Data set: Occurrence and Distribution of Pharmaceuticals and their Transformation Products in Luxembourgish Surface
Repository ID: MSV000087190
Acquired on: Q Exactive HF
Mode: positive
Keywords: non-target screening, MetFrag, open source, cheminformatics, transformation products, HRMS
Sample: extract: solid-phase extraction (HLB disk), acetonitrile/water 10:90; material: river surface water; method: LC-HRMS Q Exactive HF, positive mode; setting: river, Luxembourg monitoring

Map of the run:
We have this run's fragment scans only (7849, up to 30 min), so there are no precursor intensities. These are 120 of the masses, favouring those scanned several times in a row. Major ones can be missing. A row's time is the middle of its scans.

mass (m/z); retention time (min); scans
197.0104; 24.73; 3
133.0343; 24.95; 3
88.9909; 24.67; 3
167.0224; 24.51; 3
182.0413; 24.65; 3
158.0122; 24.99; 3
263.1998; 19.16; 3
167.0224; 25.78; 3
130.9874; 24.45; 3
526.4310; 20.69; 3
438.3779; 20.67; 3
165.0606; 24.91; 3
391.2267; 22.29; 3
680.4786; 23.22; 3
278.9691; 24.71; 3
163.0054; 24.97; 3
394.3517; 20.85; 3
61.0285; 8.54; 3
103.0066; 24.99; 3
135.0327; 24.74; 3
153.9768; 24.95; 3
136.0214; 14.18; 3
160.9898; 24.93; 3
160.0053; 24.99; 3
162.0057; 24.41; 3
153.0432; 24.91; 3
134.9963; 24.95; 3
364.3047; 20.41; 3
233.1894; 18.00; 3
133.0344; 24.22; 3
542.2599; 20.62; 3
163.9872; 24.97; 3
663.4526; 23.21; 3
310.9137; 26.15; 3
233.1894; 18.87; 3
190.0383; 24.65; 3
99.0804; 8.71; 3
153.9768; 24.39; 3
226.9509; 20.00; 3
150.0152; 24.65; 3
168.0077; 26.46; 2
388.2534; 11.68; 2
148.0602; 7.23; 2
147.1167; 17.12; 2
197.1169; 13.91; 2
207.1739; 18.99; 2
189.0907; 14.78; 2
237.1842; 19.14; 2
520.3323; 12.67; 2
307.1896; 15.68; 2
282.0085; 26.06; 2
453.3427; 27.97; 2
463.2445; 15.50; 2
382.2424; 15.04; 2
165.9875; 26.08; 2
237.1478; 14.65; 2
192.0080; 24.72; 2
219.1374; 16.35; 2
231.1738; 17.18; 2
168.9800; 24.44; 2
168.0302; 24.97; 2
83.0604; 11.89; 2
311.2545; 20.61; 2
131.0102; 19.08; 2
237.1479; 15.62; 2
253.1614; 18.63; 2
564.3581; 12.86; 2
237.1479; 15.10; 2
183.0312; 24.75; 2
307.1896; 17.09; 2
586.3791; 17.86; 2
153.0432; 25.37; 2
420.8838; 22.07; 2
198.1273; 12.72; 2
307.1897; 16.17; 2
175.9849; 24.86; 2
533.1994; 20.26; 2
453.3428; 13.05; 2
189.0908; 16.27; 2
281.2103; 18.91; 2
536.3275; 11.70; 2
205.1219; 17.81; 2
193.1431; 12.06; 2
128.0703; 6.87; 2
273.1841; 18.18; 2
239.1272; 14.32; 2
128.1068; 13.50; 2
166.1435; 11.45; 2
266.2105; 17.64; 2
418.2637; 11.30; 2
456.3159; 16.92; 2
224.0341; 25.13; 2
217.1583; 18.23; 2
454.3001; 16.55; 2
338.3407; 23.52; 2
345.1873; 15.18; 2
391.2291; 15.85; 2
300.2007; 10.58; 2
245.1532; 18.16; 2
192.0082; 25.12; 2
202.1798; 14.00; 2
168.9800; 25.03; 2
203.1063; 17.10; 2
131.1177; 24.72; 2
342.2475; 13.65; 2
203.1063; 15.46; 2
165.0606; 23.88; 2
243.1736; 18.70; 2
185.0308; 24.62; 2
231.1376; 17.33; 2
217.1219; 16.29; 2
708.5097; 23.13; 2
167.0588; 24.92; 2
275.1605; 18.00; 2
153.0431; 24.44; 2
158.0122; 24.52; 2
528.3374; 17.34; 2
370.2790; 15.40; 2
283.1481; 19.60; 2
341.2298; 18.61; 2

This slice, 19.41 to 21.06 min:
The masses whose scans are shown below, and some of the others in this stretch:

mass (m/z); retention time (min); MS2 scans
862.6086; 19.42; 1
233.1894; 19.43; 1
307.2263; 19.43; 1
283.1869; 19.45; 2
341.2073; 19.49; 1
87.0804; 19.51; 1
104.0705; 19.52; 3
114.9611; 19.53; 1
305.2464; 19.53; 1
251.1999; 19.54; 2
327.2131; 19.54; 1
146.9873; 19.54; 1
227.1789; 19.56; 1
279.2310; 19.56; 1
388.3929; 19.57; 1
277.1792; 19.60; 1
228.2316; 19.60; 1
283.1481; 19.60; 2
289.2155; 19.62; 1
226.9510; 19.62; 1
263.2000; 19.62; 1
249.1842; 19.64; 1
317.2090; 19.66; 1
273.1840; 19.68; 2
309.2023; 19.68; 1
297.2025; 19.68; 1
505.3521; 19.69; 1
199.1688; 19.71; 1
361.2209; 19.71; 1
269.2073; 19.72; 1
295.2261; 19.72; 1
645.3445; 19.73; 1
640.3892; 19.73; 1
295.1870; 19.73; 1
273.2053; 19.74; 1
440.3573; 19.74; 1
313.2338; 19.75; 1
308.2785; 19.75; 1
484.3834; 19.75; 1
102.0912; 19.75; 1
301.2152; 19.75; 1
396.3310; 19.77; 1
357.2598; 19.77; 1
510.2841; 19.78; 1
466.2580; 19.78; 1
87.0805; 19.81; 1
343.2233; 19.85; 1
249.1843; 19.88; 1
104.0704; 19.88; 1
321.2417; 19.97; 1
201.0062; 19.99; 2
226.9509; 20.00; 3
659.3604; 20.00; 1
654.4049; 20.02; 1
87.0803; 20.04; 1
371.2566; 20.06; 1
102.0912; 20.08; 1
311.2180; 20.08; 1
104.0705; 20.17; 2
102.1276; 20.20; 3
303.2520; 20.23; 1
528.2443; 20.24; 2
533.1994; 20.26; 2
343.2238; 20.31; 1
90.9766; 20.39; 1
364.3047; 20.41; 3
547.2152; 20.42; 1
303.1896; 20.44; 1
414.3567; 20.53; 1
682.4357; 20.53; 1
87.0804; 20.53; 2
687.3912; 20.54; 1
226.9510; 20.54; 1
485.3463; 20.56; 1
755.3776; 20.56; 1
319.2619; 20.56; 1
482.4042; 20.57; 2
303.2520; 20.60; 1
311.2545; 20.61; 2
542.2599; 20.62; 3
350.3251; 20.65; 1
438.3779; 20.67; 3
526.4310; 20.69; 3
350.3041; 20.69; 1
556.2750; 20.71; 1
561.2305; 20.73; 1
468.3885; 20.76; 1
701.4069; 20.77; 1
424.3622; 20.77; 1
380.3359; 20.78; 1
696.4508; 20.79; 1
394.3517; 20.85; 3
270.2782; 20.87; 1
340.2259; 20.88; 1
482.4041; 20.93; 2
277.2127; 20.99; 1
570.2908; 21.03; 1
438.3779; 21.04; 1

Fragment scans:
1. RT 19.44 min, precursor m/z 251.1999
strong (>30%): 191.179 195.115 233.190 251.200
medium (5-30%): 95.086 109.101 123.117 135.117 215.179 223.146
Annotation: Likely formula C16H26O2 ([M+H]+, ion C16H27O2+). Confidence 0.96.
Chance of each structure for C16H26O2 [M+H]+:
- 0.35 Sclareolide, CC1(C)CCCC2(C)C1CCC1(C)OC(=O)CC12
- 0.06 CC1CCC2=C(CCCC2(C)C)C1(C)CC(=O)O
- 0.05 CC1CCC2C(C)(C)CCCC23OC(=O)CC13C
- 0.05 CC1CCC2C(C)(C)CCCC23CC(=O)OC13C
- 0.04 CC1CC2C(C)(C)CCCC2(C)C2CC(=O)OC12
- 0.45 none of these
Fragment ions:
- m/z 95.086 C7H11+
- m/z 109.101 C8H13+
- m/z 123.117 C9H15+
- m/z 135.117 C10H15+
- m/z 191.179 C14H23+ (loss of C2H4O2)
- m/z 215.179 C16H23+ (loss of 2 H2O)
- m/z 233.190 C16H25O+ (loss of H2O)
- m/z 251.200 precursor

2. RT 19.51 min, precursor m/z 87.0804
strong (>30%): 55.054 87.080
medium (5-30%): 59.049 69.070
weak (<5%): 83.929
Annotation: Likely formula C5H10O ([M+H]+, ion C5H11O+). Confidence 0.99. Likely class: Organooxygen compounds.
Chance of each structure for C5H10O [M+H]+:
- 0.06 Pentanal, CCCCC=O
- 0.05 2-Pentanone, CCCC(C)=O
- 0.05 Isovaleraldehyde, CC(C)CC=O
- 0.84 none of these
Fragment ions:
- m/z 55.054 C4H7+ (loss of CH4O)
- m/z 59.049 C3H7O+ (loss of C2H4)
- m/z 69.070 C5H9+ (loss of H2O)
- m/z 87.080 precursor

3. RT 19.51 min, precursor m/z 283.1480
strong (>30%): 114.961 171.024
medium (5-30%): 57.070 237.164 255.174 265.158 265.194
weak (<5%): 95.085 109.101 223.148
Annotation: Likely formula C12H27O3PS ([M+H]+, ion C12H28O3PS+). Confidence 0.93.
Chance of each structure for C12H27O3PS [M+H]+:
- 0.12 CCCCOP(=S)(OCCCC)OCCCC
- 0.10 1-[butoxy(butylsulfanyl)phosphoryl]oxybutane, CCCCOP(=O)(OCCCC)SCCCC
- 0.05 CC(C)COP(=O)(OCC(C)C)SCC(C)C
- 0.73 none of these
Fragment ions:
- m/z 57.070 C4H9+
- m/z 95.085 C7H11+
- m/z 109.101 C8H13+
- m/z 114.961 H4O3PS+
- m/z 171.024 C4H12O3PS+

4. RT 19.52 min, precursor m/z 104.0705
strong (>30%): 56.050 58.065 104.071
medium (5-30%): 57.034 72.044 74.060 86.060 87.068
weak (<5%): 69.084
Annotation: The ion is C4H10NO2+. Confidence 1.00.
Fragment ions:
- m/z 56.050 C3H6N+ (loss of CH4O2)
- m/z 57.034 C3H5O+ (loss of CH5NO)
- m/z 58.065 C3H8N+ (loss of CH2O2)
- m/z 72.044 C3H6NO+ (loss of CH4O)
- m/z 74.060 C3H8NO+ (loss of CH2O)
- m/z 86.060 C4H8NO+ (loss of H2O)
- m/z 104.071 precursor

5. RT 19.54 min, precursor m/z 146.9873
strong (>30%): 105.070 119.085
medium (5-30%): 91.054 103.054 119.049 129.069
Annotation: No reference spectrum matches. Formula: undetermined.

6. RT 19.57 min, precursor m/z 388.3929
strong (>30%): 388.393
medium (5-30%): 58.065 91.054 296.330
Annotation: [M]+ of C27H50N: N-Benzyldimethylstearyl ammonium, CCCCCCCCCCCCCCCCCC[N+](C)(C)Cc1ccccc1, or an isomer much like it. Confidence 0.97. Likely class: Benzene and substituted derivatives.
Fragment ions:
- m/z 58.065 C3H8N+
- m/z 91.054 C7H7+
- m/z 296.330 C20H42N+ (loss of C7H8)
- m/z 388.393 precursor

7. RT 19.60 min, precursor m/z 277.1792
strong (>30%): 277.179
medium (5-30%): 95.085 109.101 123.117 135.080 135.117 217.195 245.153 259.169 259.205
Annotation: The ion is C17H25O3+. Confidence 0.99.
Fragment ions:
- m/z 95.085 C7H11+
- m/z 109.101 C8H13+
- m/z 123.117 C9H15+
- m/z 135.080 C9H11O+
- m/z 135.117 C10H15+
- m/z 245.153 C16H21O2+ (loss of CH4O)
- m/z 259.169 C17H23O2+ (loss of H2O)
- m/z 277.179 precursor

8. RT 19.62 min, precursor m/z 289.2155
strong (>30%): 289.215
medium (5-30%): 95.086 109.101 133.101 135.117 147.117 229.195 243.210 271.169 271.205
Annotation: The ion is C19H29O2+. Confidence 1.00.
Fragment ions:
- m/z 95.086 C7H11+
- m/z 109.101 C8H13+
- m/z 133.101 C10H13+
- m/z 135.117 C10H15+
- m/z 147.117 C11H15+
- m/z 229.195 C17H25+ (loss of C2H4O2)
- m/z 243.210 C18H27+ (loss of CH2O2)
- m/z 271.205 C19H27O+ (loss of H2O)
- m/z 289.215 precursor

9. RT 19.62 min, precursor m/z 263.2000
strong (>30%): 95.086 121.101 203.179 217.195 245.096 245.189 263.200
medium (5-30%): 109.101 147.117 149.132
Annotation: The ion is C17H27O2+. Confidence 0.99.
Fragment ions:
- m/z 95.086 C7H11+
- m/z 109.101 C8H13+
- m/z 121.101 C9H13+
- m/z 147.117 C11H15+
- m/z 149.132 C11H17+
- m/z 203.179 C15H23+ (loss of C2H4O2)
- m/z 217.195 C16H25+ (loss of CH2O2)
- m/z 245.189 C17H25O+ (loss of H2O)
- m/z 263.200 precursor

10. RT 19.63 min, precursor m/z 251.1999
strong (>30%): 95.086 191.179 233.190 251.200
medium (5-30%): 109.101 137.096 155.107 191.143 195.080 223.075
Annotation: Likely formula C16H26O2 ([M+H]+, ion C16H27O2+). Confidence 0.94.
Chance of each structure for C16H26O2 [M+H]+:
- 0.35 Sclareolide, CC1(C)CCCC2(C)C1CCC1(C)OC(=O)CC12
- 0.06 CC1CCC2=C(CCCC2(C)C)C1(C)CC(=O)O
- 0.05 CC1CCC2C(C)(C)CCCC23OC(=O)CC13C
- 0.05 CC1CCC2C(C)(C)CCCC23CC(=O)OC13C
- 0.04 CC1CC2C(C)(C)CCCC2(C)C2CC(=O)OC12
- 0.45 none of these
Fragment ions:
- m/z 95.086 C7H11+
- m/z 109.101 C8H13+
- m/z 137.096 C9H13O+
- m/z 155.107 C9H15O2+ (loss of C7H12)
- m/z 191.143 C13H19O+ (loss of C3H8O)
- m/z 191.179 C14H23+ (loss of C2H4O2)
- m/z 233.190 C16H25O+ (loss of H2O)
- m/z 251.200 precursor

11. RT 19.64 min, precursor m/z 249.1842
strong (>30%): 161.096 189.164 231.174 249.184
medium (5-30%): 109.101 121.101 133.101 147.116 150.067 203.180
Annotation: The ion is C16H25O2+. Confidence 1.00.
Fragment ions:
- m/z 109.101 C8H13+
- m/z 121.101 C9H13+
- m/z 133.101 C10H13+
- m/z 147.116 C11H15+
- m/z 150.067 C9H10O2+•
- m/z 161.096 C11H13O+ (loss of C5H12O)
- m/z 189.164 C14H21+ (loss of C2H4O2)
- m/z 203.180 C15H23+ (loss of CH2O2)
- m/z 231.174 C16H23O+ (loss of H2O)
- m/z 249.184 precursor

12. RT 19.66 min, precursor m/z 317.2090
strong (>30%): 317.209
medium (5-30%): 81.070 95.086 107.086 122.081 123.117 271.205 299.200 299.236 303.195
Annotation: The ion is C18H30NaO3+. This ion alone may not settle the call. Confidence 0.92.
Fragment ions:
- m/z 81.070 C6H9+
- m/z 95.086 C7H11+
- m/z 107.086 C8H11+
- m/z 123.117 C9H15+
- m/z 299.200 C18H28NaO2+ (loss of H2O)
- m/z 303.195 C17H28NaO3+ (loss of CH2)
- m/z 317.209 precursor

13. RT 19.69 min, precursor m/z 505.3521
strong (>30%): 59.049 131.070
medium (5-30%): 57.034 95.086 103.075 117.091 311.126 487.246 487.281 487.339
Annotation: Best ion formula, uncertain: C30H49O6+. Confidence 0.81.
Fragment ions:
- m/z 57.034 C3H5O+
- m/z 59.049 C3H7O+
- m/z 95.086 C7H11+
- m/z 103.075 C5H11O2+
- m/z 117.091 C6H13O2+
- m/z 131.070 C6H11O3+
- m/z 487.339 C30H47O5+ (loss of H2O)

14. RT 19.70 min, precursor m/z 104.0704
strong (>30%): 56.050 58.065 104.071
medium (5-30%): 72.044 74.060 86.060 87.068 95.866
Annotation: The ion is C4H10NO2+. Confidence 1.00.
Fragment ions:
- m/z 56.050 C3H6N+ (loss of CH4O2)
- m/z 58.065 C3H8N+ (loss of CH2O2)
- m/z 72.044 C3H6NO+ (loss of CH4O)
- m/z 74.060 C3H8NO+ (loss of CH2O)
- m/z 86.060 C4H8NO+ (loss of H2O)
- m/z 104.071 precursor

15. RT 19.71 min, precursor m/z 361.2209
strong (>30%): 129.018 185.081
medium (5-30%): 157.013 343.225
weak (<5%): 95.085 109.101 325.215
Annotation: [M+H]+ of C18H32O7; probably Tributyl citrate, CCCCOC(=O)CC(O)(CC(=O)OCCCC)C(=O)OCCCC or a near isomer. Confidence 0.81. Likely class: Carboxylic acids and derivatives.
Chance of each structure for C18H32O7 [M+H]+:
- 0.22 Tributyl citrate, CCCCOC(=O)CC(O)(CC(=O)OCCCC)C(=O)OCCCC
- 0.11 tris(2-methylpropyl) 2-hydroxypropane-1,2,3-tricarboxylate, CC(C)COC(=O)CC(O)(CC(=O)OCC(C)C)C(=O)OCC(C)C
- 0.07 5-hexoxy-3-hexoxycarbonyl-3-hydroxy-5-oxopentanoic acid, CCCCCCOC(=O)CC(O)(CC(=O)O)C(=O)OCCCCCC
- 0.06 CCCCCCOC(=O)CC(O)(CC(=O)OCCCCCC)C(=O)O
- 0.05 tributyl 1-hydroxypropane-1,2,3-tricarboxylate, CCCCOC(=O)CC(C(=O)OCCCC)C(O)C(=O)OCCCC
- 0.49 none of these
Fragment ions:
- m/z 95.085 C7H11+
- m/z 109.101 C8H13+
- m/z 129.018 C5H5O4+
- m/z 157.013 C6H5O5+
- m/z 185.081 C9H13O4+

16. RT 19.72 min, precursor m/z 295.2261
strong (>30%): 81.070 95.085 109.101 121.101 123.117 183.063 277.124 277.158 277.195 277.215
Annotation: The ion is C18H31O3+. Confidence 0.99.
Fragment ions:
- m/z 81.070 C6H9+
- m/z 95.085 C7H11+
- m/z 109.101 C8H13+
- m/z 121.101 C9H13+
- m/z 123.117 C9H15+
- m/z 277.215 C18H29O2+ (loss of H2O)

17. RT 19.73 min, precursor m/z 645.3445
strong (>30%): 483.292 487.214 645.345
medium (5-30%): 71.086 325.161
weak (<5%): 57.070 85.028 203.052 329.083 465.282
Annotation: Likely formula C30H54O13 ([M+Na]+, ion C30H54NaO13+). Confidence 0.99. Likely class: Saccharolipids.
Fragment ions:
- m/z 57.070 C4H9+
- m/z 71.086 C5H11+
- m/z 85.028 C4H5O2+
- m/z 203.052 C6H12NaO6+
- m/z 325.161 C15H26NaO6+
- m/z 329.083 C12H18NaO9+
- m/z 465.282 C24H42NaO7+
- m/z 483.292 C24H44NaO8+
- m/z 487.214 C21H36NaO11+
- m/z 645.345 precursor

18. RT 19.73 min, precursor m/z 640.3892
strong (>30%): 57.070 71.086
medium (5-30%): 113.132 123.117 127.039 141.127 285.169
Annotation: Comes out with scan 17, and together they fit one molecule, C30H54O13, as [M+Na]+ there and [M+NH4]+ here. That would make the ion C30H58NO13+.
Fragment ions:
- m/z 57.070 C4H9+
- m/z 71.086 C5H11+
- m/z 113.132 C8H17+
- m/z 123.117 C9H15+
- m/z 127.039 C6H7O3+
- m/z 141.127 C9H17O+
- m/z 285.169 C15H25O5+

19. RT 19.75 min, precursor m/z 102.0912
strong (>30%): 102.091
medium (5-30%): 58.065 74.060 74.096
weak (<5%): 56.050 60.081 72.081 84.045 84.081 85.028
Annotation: The ion is C5H12NO+. Confidence 1.00.
Fragment ions:
- m/z 56.050 C3H6N+ (loss of C2H6O)
- m/z 58.065 C3H8N+ (loss of C2H4O)
- m/z 60.081 C3H10N+ (loss of C2H2O)
- m/z 72.081 C4H10N+ (loss of CH2O)
- m/z 74.060 C3H8NO+ (loss of C2H4)
- m/z 74.096 C4H12N+ (loss of CO)
- m/z 84.081 C5H10N+ (loss of H2O)
- m/z 102.091 precursor

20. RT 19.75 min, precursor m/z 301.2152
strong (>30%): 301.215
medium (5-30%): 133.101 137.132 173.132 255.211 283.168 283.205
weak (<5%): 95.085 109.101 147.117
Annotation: The ion is C20H29O2+. Confidence 1.00.
Fragment ions:
- m/z 95.085 C7H11+
- m/z 109.101 C8H13+
- m/z 133.101 C10H13+
- m/z 137.132 C10H17+
- m/z 147.117 C11H15+
- m/z 173.132 C13H17+
- m/z 255.211 C19H27+ (loss of CH2O2)
- m/z 283.205 C20H27O+ (loss of H2O)
- m/z 301.215 precursor

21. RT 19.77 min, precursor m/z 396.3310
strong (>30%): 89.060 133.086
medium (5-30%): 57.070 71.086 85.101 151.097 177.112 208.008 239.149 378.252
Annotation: Likely formula C20H42O6 ([M+NH4]+, ion C20H46NO6+). Confidence 0.94. Likely class: Organooxygen compounds.
Chance of each structure for C20H42O6 [M+NH4]+:
- 0.14 2-[2-[2-[2-(2-decoxyethoxy)ethoxy]ethoxy]ethoxy]ethanol, CCCCCCCCCCOCCOCCOCCOCCOCCO
- 0.13 CCCCCCCCC(C)OCCOCCOCCOCCOCCO
- 0.04 CCCCCCC(C)CCOCCOCCOCCOCCOCCO
- 0.03 CCCCCCCC(CC)OCCOCCOCCOCCOCCO
- 0.66 none of these
Fragment ions:
- m/z 57.070 C4H9+
- m/z 71.086 C5H11+
- m/z 85.101 C6H13+
- m/z 89.060 C4H9O2+
- m/z 133.086 C6H13O3+
- m/z 151.097 C6H15O4+
- m/z 177.112 C8H17O4+
- m/z 239.149 C10H23O6+

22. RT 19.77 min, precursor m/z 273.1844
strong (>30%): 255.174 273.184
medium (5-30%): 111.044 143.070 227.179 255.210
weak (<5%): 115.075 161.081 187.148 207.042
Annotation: The ion is C18H25O2+. Confidence 1.00.
Fragment ions:
- m/z 111.044 C6H7O2+
- m/z 115.075 C6H11O2+
- m/z 187.148 C14H19+ (loss of C4H6O2)
- m/z 227.179 C17H23+ (loss of CH2O2)
- m/z 255.174 C18H23O+ (loss of H2O)
- m/z 273.184 precursor

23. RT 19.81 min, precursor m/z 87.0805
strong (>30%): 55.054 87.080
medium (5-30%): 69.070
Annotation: Likely formula C5H10O ([M+H]+, ion C5H11O+). Confidence 1.00. Likely class: Organooxygen compounds.
Chance of each structure for C5H10O [M+H]+:
- 0.06 Pentanal, CCCCC=O
- 0.05 2-Pentanone, CCCC(C)=O
- 0.05 Isovaleraldehyde, CC(C)CC=O
- 0.84 none of these
Fragment ions:
- m/z 55.054 C4H7+ (loss of CH4O)
- m/z 69.070 C5H9+ (loss of H2O)
- m/z 87.080 precursor

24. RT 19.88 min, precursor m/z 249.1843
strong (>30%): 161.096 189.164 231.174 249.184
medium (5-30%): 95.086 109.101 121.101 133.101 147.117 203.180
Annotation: The ion is C16H25O2+. Confidence 1.00.
Fragment ions:
- m/z 95.086 C7H11+
- m/z 109.101 C8H13+
- m/z 121.101 C9H13+
- m/z 133.101 C10H13+
- m/z 147.117 C11H15+
- m/z 161.096 C11H13O+ (loss of C5H12O)
- m/z 189.164 C14H21+ (loss of C2H4O2)
- m/z 203.180 C15H23+ (loss of CH2O2)
- m/z 231.174 C16H23O+ (loss of H2O)
- m/z 249.184 precursor

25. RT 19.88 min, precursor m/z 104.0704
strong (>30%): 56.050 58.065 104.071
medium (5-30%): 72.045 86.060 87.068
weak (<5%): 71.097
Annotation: The ion is C4H10NO2+. Confidence 1.00.
Fragment ions:
- m/z 56.050 C3H6N+ (loss of CH4O2)
- m/z 58.065 C3H8N+ (loss of CH2O2)
- m/z 72.045 C3H6NO+ (loss of CH4O)
- m/z 86.060 C4H8NO+ (loss of H2O)
- m/z 104.071 precursor

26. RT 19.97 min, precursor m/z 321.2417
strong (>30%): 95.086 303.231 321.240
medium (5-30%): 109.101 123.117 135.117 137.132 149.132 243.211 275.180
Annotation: The ion is C20H33O3+. Confidence 1.00.
Fragment ions:
- m/z 95.086 C7H11+
- m/z 109.101 C8H13+
- m/z 123.117 C9H15+
- m/z 135.117 C10H15+
- m/z 137.132 C10H17+
- m/z 149.132 C11H17+
- m/z 243.211 C18H27+ (loss of C2H6O3)
- m/z 303.231 C20H31O2+ (loss of H2O)
- m/z 321.240 precursor

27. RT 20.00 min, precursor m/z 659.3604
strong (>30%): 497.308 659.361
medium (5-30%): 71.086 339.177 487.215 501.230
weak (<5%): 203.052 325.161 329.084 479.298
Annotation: Likely formula C31H56O13 ([M+Na]+, ion C31H56NaO13+). Confidence 1.00. Likely class: Saccharolipids.
Fragment ions:
- m/z 71.086 C5H11+
- m/z 203.052 C6H12NaO6+
- m/z 325.161 C15H26NaO6+
- m/z 329.084 C12H18NaO9+
- m/z 339.177 C16H28NaO6+
- m/z 479.298 C25H44NaO7+
- m/z 487.215 C21H36NaO11+
- m/z 497.308 C25H46NaO8+
- m/z 501.230 C22H38NaO11+
- m/z 659.361 precursor

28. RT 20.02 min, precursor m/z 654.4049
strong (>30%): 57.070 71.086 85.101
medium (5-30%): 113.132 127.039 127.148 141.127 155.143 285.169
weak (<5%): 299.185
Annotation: Comes out with scan 27, and the two masses fit one molecule, C31H56O13, as [M+Na]+ there and [M+NH4]+ here. The ion is then C31H60NO13+.
Fragment ions:
- m/z 57.070 C4H9+
- m/z 71.086 C5H11+
- m/z 85.101 C6H13+
- m/z 113.132 C8H17+
- m/z 127.039 C6H7O3+
- m/z 127.148 C9H19+
- m/z 141.127 C9H17O+
- m/z 155.143 C10H19O+
- m/z 285.169 C15H25O5+
- m/z 299.185 C16H27O5+

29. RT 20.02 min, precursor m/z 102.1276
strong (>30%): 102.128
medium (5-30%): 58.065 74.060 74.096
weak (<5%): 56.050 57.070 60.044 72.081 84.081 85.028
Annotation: [M+H]+ of C6H15N; best candidate, uncertain: Triethylamine, CCN(CC)CC. Confidence 0.56. Likely class: Organonitrogen compounds.
Chance of each structure for C6H15N [M+H]+:
- 0.56 Triethylamine, CCN(CC)CC
- 0.44 none of these
Fragment ions:
- m/z 57.070 C4H9+ (loss of C2H7N)
- m/z 58.065 C3H8N+ (loss of C3H8)
- m/z 72.081 C4H10N+ (loss of C2H6)
- m/z 74.096 C4H12N+ (loss of C2H4)
- m/z 102.128 precursor

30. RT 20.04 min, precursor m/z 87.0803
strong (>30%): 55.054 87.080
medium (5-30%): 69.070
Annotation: Likely formula C5H10O ([M+H]+, ion C5H11O+). Confidence 1.00. Likely class: Organooxygen compounds.
Chance of each structure for C5H10O [M+H]+:
- 0.06 Pentanal, CCCCC=O
- 0.05 2-Pentanone, CCCC(C)=O
- 0.05 Isovaleraldehyde, CC(C)CC=O
- 0.84 none of these
Fragment ions:
- m/z 55.054 C4H7+ (loss of CH4O)
- m/z 69.070 C5H9+ (loss of H2O)
- m/z 87.080 precursor

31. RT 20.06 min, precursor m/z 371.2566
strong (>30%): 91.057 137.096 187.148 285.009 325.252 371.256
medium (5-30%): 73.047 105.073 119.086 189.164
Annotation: Best ion formula, uncertain: C24H35O3+. Confidence 0.77.
Fragment ions:
- m/z 119.086 C9H11+
- m/z 137.096 C9H13O+
- m/z 187.148 C14H19+
- m/z 189.164 C14H21+
- m/z 325.252 C23H33O+ (loss of CH2O2)
- m/z 371.256 precursor

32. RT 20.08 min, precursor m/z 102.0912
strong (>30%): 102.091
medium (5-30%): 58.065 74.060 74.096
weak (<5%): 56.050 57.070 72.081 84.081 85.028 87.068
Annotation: The ion is C5H12NO+. Confidence 1.00.
Fragment ions:
- m/z 56.050 C3H6N+ (loss of C2H6O)
- m/z 57.070 C4H9+ (loss of CH3NO)
- m/z 58.065 C3H8N+ (loss of C2H4O)
- m/z 72.081 C4H10N+ (loss of CH2O)
- m/z 74.060 C3H8NO+ (loss of C2H4)
- m/z 74.096 C4H12N+ (loss of CO)
- m/z 84.081 C5H10N+ (loss of H2O)
- m/z 102.091 precursor

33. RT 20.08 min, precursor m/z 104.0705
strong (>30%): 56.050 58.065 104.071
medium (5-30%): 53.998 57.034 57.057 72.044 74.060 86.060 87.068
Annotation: The ion is C4H10NO2+. Confidence 1.00.
Fragment ions:
- m/z 56.050 C3H6N+ (loss of CH4O2)
- m/z 57.034 C3H5O+ (loss of CH5NO)
- m/z 58.065 C3H8N+ (loss of CH2O2)
- m/z 72.044 C3H6NO+ (loss of CH4O)
- m/z 74.060 C3H8NO+ (loss of CH2O)
- m/z 86.060 C4H8NO+ (loss of H2O)
- m/z 104.071 precursor

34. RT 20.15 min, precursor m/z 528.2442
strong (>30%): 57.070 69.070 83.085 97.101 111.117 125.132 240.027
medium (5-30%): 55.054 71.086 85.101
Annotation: Best ion formula, uncertain: C26H42NO6S2+. Confidence 0.51.
Fragment ions:
- m/z 55.054 C4H7+
- m/z 57.070 C4H9+
- m/z 69.070 C5H9+
- m/z 71.086 C5H11+
- m/z 83.085 C6H11+
- m/z 85.101 C6H13+
- m/z 97.101 C7H13+
- m/z 111.117 C8H15+
- m/z 125.132 C9H17+
- m/z 240.027 C11H12O2S2+•

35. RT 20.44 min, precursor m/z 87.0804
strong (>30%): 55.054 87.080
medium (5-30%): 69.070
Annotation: Likely formula C5H10O ([M+H]+, ion C5H11O+). Confidence 1.00. Likely class: Organooxygen compounds.
Chance of each structure for C5H10O [M+H]+:
- 0.06 Pentanal, CCCCC=O
- 0.05 2-Pentanone, CCCC(C)=O
- 0.05 Isovaleraldehyde, CC(C)CC=O
- 0.84 none of these
Fragment ions:
- m/z 55.054 C4H7+ (loss of CH4O)
- m/z 69.070 C5H9+ (loss of H2O)
- m/z 87.080 precursor

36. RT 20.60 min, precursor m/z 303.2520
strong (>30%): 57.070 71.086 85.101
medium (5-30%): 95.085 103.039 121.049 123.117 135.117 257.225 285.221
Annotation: Likely formula C17H34O4 ([M+H]+, ion C17H35O4+). Confidence 0.93.
Fragment ions:
- m/z 57.070 C4H9+
- m/z 71.086 C5H11+
- m/z 85.101 C6H13+
- m/z 95.085 C7H11+
- m/z 103.039 C4H7O3+
- m/z 121.049 C4H9O4+
- m/z 123.117 C9H15+
- m/z 135.117 C10H15+

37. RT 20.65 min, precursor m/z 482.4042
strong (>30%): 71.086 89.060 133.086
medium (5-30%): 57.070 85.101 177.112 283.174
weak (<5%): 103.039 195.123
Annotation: Likely formula C25H52O7 ([M+NH4]+, ion C25H56NO7+). Confidence 0.99. Likely class: Organooxygen compounds.
Fragment ions:
- m/z 57.070 C4H9+
- m/z 71.086 C5H11+
- m/z 85.101 C6H13+
- m/z 103.039 C4H7O3+
- m/z 195.123 C8H19O5+
- m/z 283.174 C12H27O7+

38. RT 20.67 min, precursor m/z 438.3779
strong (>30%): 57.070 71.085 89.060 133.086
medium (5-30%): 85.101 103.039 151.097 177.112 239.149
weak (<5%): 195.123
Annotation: Likely formula C23H48O6 ([M+NH4]+, ion C23H52NO6+). Confidence 0.97. Likely class: Organooxygen compounds.
Fragment ions:
- m/z 57.070 C4H9+
- m/z 71.085 C5H11+
- m/z 85.101 C6H13+
- m/z 103.039 C4H7O3+
- m/z 151.097 C6H15O4+
- m/z 195.123 C8H19O5+
- m/z 239.149 C10H23O6+

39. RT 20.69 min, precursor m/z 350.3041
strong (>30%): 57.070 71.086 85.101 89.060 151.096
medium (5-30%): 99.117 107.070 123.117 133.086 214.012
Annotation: Best ion formula, uncertain: C20H41NNaO2+. Confidence 0.51.
Chance of each structure for C20H41NO2 [M+Na]+:
- 0.18 NAE 18:0, CCCCCCCCCCCCCCCCCC(=O)NCCO
- 0.82 none of these
Fragment ions:
- m/z 57.070 C4H9+
- m/z 71.086 C5H11+
- m/z 85.101 C6H13+
- m/z 99.117 C7H15+
- m/z 123.117 C9H15+

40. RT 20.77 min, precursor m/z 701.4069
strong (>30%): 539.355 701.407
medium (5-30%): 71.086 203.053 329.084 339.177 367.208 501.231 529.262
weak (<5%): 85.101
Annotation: Likely formula C34H62O13 ([M+Na]+, ion C34H62NaO13+). Confidence 1.00.
Fragment ions:
- m/z 71.086 C5H11+
- m/z 85.101 C6H13+
- m/z 203.053 C6H12NaO6+
- m/z 329.084 C12H18NaO9+
- m/z 339.177 C16H28NaO6+
- m/z 367.208 C18H32NaO6+
- m/z 501.231 C22H38NaO11+
- m/z 529.262 C24H42NaO11+
- m/z 539.355 C28H52NaO8+
- m/z 701.407 precursor

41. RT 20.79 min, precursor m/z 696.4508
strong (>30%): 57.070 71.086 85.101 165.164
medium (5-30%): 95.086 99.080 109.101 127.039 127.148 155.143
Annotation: Elutes with scan 40, and the two masses fit one molecule, C34H62O13, as [M+Na]+ there and [M+NH4]+ here. So this ion is probably C34H66NO13+.
Fragment ions:
- m/z 57.070 C4H9+
- m/z 71.086 C5H11+
- m/z 85.101 C6H13+
- m/z 95.086 C7H11+
- m/z 99.080 C6H11O+
- m/z 109.101 C8H13+
- m/z 127.039 C6H7O3+
- m/z 127.148 C9H19+
- m/z 155.143 C10H19O+
- m/z 165.164 C12H21+

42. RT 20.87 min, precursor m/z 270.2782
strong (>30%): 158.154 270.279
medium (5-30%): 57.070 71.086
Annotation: Likely formula C17H35NO ([M+H]+, ion C17H36NO+). Confidence 0.97.
Chance of each structure for C17H35NO [M+H]+:
- 0.28 N,N-bis(2-ethylhexyl)formamide, CCCCC(CC)CN(C=O)CC(CC)CCCC
- 0.06 N,N-dioctylformamide, CCCCCCCCN(C=O)CCCCCCCC
- 0.04 N-octylnonanamide, CCCCCCCCNC(=O)CCCCCCCC
- 0.62 none of these
Fragment ions:
- m/z 57.070 C4H9+
- m/z 71.086 C5H11+
- m/z 158.154 C9H20NO+
- m/z 270.279 precursor

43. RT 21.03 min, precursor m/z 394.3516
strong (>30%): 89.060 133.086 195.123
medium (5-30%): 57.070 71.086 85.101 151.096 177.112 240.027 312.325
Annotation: The ion is C21H48NO5+. Confidence 1.00. Likely class: Organooxygen compounds.
Fragment ions:
- m/z 57.070 C4H9+
- m/z 71.086 C5H11+
- m/z 85.101 C6H13+
- m/z 151.096 C6H15O4+
- m/z 195.123 C8H19O5+
- m/z 312.325 C20H42NO+

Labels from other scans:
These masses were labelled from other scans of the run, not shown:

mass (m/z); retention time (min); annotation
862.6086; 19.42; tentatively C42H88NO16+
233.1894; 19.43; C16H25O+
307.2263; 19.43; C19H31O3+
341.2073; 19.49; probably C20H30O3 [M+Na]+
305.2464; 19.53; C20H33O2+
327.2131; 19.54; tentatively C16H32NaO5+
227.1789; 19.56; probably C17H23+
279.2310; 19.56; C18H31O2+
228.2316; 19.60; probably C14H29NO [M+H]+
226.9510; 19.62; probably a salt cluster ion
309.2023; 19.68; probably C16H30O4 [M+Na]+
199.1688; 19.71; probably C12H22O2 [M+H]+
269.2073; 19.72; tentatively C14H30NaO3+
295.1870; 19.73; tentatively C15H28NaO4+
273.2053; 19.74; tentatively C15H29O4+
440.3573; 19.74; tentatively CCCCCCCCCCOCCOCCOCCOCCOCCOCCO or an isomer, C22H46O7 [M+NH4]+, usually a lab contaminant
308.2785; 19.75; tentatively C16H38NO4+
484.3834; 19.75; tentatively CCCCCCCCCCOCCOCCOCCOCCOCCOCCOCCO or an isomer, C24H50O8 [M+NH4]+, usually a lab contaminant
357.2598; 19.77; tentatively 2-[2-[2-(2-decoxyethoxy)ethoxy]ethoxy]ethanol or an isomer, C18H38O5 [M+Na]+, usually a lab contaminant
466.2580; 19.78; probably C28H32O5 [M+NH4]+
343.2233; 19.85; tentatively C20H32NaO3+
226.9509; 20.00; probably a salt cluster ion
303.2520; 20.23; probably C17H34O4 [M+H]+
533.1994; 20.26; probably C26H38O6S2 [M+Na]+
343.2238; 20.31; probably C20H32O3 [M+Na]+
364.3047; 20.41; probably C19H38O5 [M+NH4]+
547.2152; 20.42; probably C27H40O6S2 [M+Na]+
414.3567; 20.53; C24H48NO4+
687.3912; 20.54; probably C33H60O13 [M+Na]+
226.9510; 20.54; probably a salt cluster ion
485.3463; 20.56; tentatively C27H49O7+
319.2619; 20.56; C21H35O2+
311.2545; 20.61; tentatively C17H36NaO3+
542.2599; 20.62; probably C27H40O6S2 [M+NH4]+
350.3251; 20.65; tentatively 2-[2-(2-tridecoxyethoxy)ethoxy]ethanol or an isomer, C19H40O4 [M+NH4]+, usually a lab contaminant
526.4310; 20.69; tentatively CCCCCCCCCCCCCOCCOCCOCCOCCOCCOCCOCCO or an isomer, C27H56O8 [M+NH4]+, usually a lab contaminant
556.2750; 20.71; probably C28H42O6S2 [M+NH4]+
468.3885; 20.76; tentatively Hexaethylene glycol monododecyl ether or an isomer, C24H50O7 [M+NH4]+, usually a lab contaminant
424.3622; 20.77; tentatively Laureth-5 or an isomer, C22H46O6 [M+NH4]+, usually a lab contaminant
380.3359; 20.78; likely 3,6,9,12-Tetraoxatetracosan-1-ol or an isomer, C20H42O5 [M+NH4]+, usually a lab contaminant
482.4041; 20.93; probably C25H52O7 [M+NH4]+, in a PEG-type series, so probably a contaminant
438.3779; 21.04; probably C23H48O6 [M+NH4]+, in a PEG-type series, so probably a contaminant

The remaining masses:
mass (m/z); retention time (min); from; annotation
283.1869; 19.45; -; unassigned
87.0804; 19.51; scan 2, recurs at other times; probably C5H10O [M+H]+ (perhaps background, or a peak's tail)
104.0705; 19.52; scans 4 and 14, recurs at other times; C4H10NO2+ (perhaps background, or a peak's tail)
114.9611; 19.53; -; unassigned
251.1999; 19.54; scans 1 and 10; probably C16H26O2 [M+H]+
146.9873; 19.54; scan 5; unassigned
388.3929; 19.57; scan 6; N-Benzyldimethylstearyl ammonium or an isomer, C27H50N [M]+, usually a lab contaminant
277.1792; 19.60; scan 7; C17H25O3+
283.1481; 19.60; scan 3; probably C12H27O3PS [M+H]+
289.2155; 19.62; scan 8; C19H29O2+
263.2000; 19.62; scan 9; C17H27O2+
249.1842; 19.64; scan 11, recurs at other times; C16H25O2+ (perhaps background, or a peak's tail)
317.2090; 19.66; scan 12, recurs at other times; probably C18H30NaO3+ (perhaps background, or a peak's tail)
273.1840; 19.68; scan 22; C18H25O2+
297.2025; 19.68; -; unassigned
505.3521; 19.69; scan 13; tentatively C30H49O6+
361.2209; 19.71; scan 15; likely Tributyl citrate or an isomer, C18H32O7 [M+H]+, usually a lab contaminant
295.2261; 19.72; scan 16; C18H31O3+
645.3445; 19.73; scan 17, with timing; probably [M+Na]+ of the molecule that gives 640.3892 (C30H54O13)
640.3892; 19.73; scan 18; probably C30H54O13 [M+NH4]+
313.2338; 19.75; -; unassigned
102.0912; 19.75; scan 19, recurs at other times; C5H12NO+ (perhaps background, or a peak's tail)
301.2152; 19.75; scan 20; C20H29O2+
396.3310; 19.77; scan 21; probably C20H42O6 [M+NH4]+
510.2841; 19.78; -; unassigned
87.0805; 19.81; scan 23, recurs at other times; probably C5H10O [M+H]+ (perhaps background, or a peak's tail)
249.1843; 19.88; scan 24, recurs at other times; C16H25O2+ (perhaps background, or a peak's tail)
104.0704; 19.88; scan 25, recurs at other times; C4H10NO2+ (perhaps background, or a peak's tail)
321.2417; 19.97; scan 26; C20H33O3+
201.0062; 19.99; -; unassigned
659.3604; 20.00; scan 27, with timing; probably [M+Na]+ of the molecule that gives 654.4049 (C31H56O13)
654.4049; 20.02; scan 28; probably C31H56O13 [M+NH4]+
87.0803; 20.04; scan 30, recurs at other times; probably C5H10O [M+H]+ (perhaps background, or a peak's tail)
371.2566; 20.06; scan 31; tentatively C24H35O3+
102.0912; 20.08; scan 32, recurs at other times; C5H12NO+ (perhaps background, or a peak's tail)
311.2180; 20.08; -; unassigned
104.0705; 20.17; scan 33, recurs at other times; C4H10NO2+ (perhaps background, or a peak's tail)
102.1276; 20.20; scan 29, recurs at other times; tentatively Triethylamine, C6H15N [M+H]+, usually a lab contaminant (perhaps background, or a peak's tail)
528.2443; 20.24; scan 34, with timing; probably [M+NH4]+ of the molecule that gives 533.1994 (C26H38O6S2)
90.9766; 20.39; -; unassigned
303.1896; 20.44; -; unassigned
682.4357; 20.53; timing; probably [M+NH4]+ of the molecule that gives 687.3912 (C33H60O13)
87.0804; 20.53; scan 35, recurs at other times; probably C5H10O [M+H]+ (perhaps background, or a peak's tail)
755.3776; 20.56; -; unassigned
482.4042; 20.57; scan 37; probably C25H52O7 [M+NH4]+, in a PEG-type series, so probably a contaminant
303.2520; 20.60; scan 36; probably C17H34O4 [M+H]+
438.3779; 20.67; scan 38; probably C23H48O6 [M+NH4]+, in a PEG-type series, so probably a contaminant
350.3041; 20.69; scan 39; tentatively C20H41NNaO2+
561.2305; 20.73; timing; probably [M+Na]+ of the molecule that gives 556.2750 (C28H42O6S2)
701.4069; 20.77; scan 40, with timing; probably [M+Na]+ of the molecule that gives 696.4508 (C34H62O13)
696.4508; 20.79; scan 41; probably C34H62O13 [M+NH4]+
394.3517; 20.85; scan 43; C21H48NO5+, in a PEG-type series, so probably a contaminant
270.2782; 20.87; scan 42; probably C17H35NO [M+H]+
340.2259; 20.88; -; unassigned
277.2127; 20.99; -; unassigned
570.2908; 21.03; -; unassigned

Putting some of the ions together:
- At 19.73 min, 2 masses probably come from one molecule, C30H54O13: 640.3892 [M+NH4]+ and 645.3445 [M+Na]+.
- At 20.02 min, 2 masses probably come from one molecule, C31H56O13: 654.4049 [M+NH4]+ and 659.3604 [M+Na]+.
- At 20.26 min, 2 masses probably come from one molecule, C26H38O6S2: 533.1994 [M+Na]+ and 528.2443 [M+NH4]+.
- At 20.54 min, 2 masses probably come from one molecule, C33H60O13: 687.3912 [M+Na]+ and 682.4357 [M+NH4]+.
- At 20.71 min, 2 masses probably come from one molecule, C28H42O6S2: 556.2750 [M+NH4]+ and 561.2305 [M+Na]+.
- At 20.79 min, 2 masses probably come from one molecule, C34H62O13: 696.4508 [M+NH4]+ and 701.4069 [M+Na]+.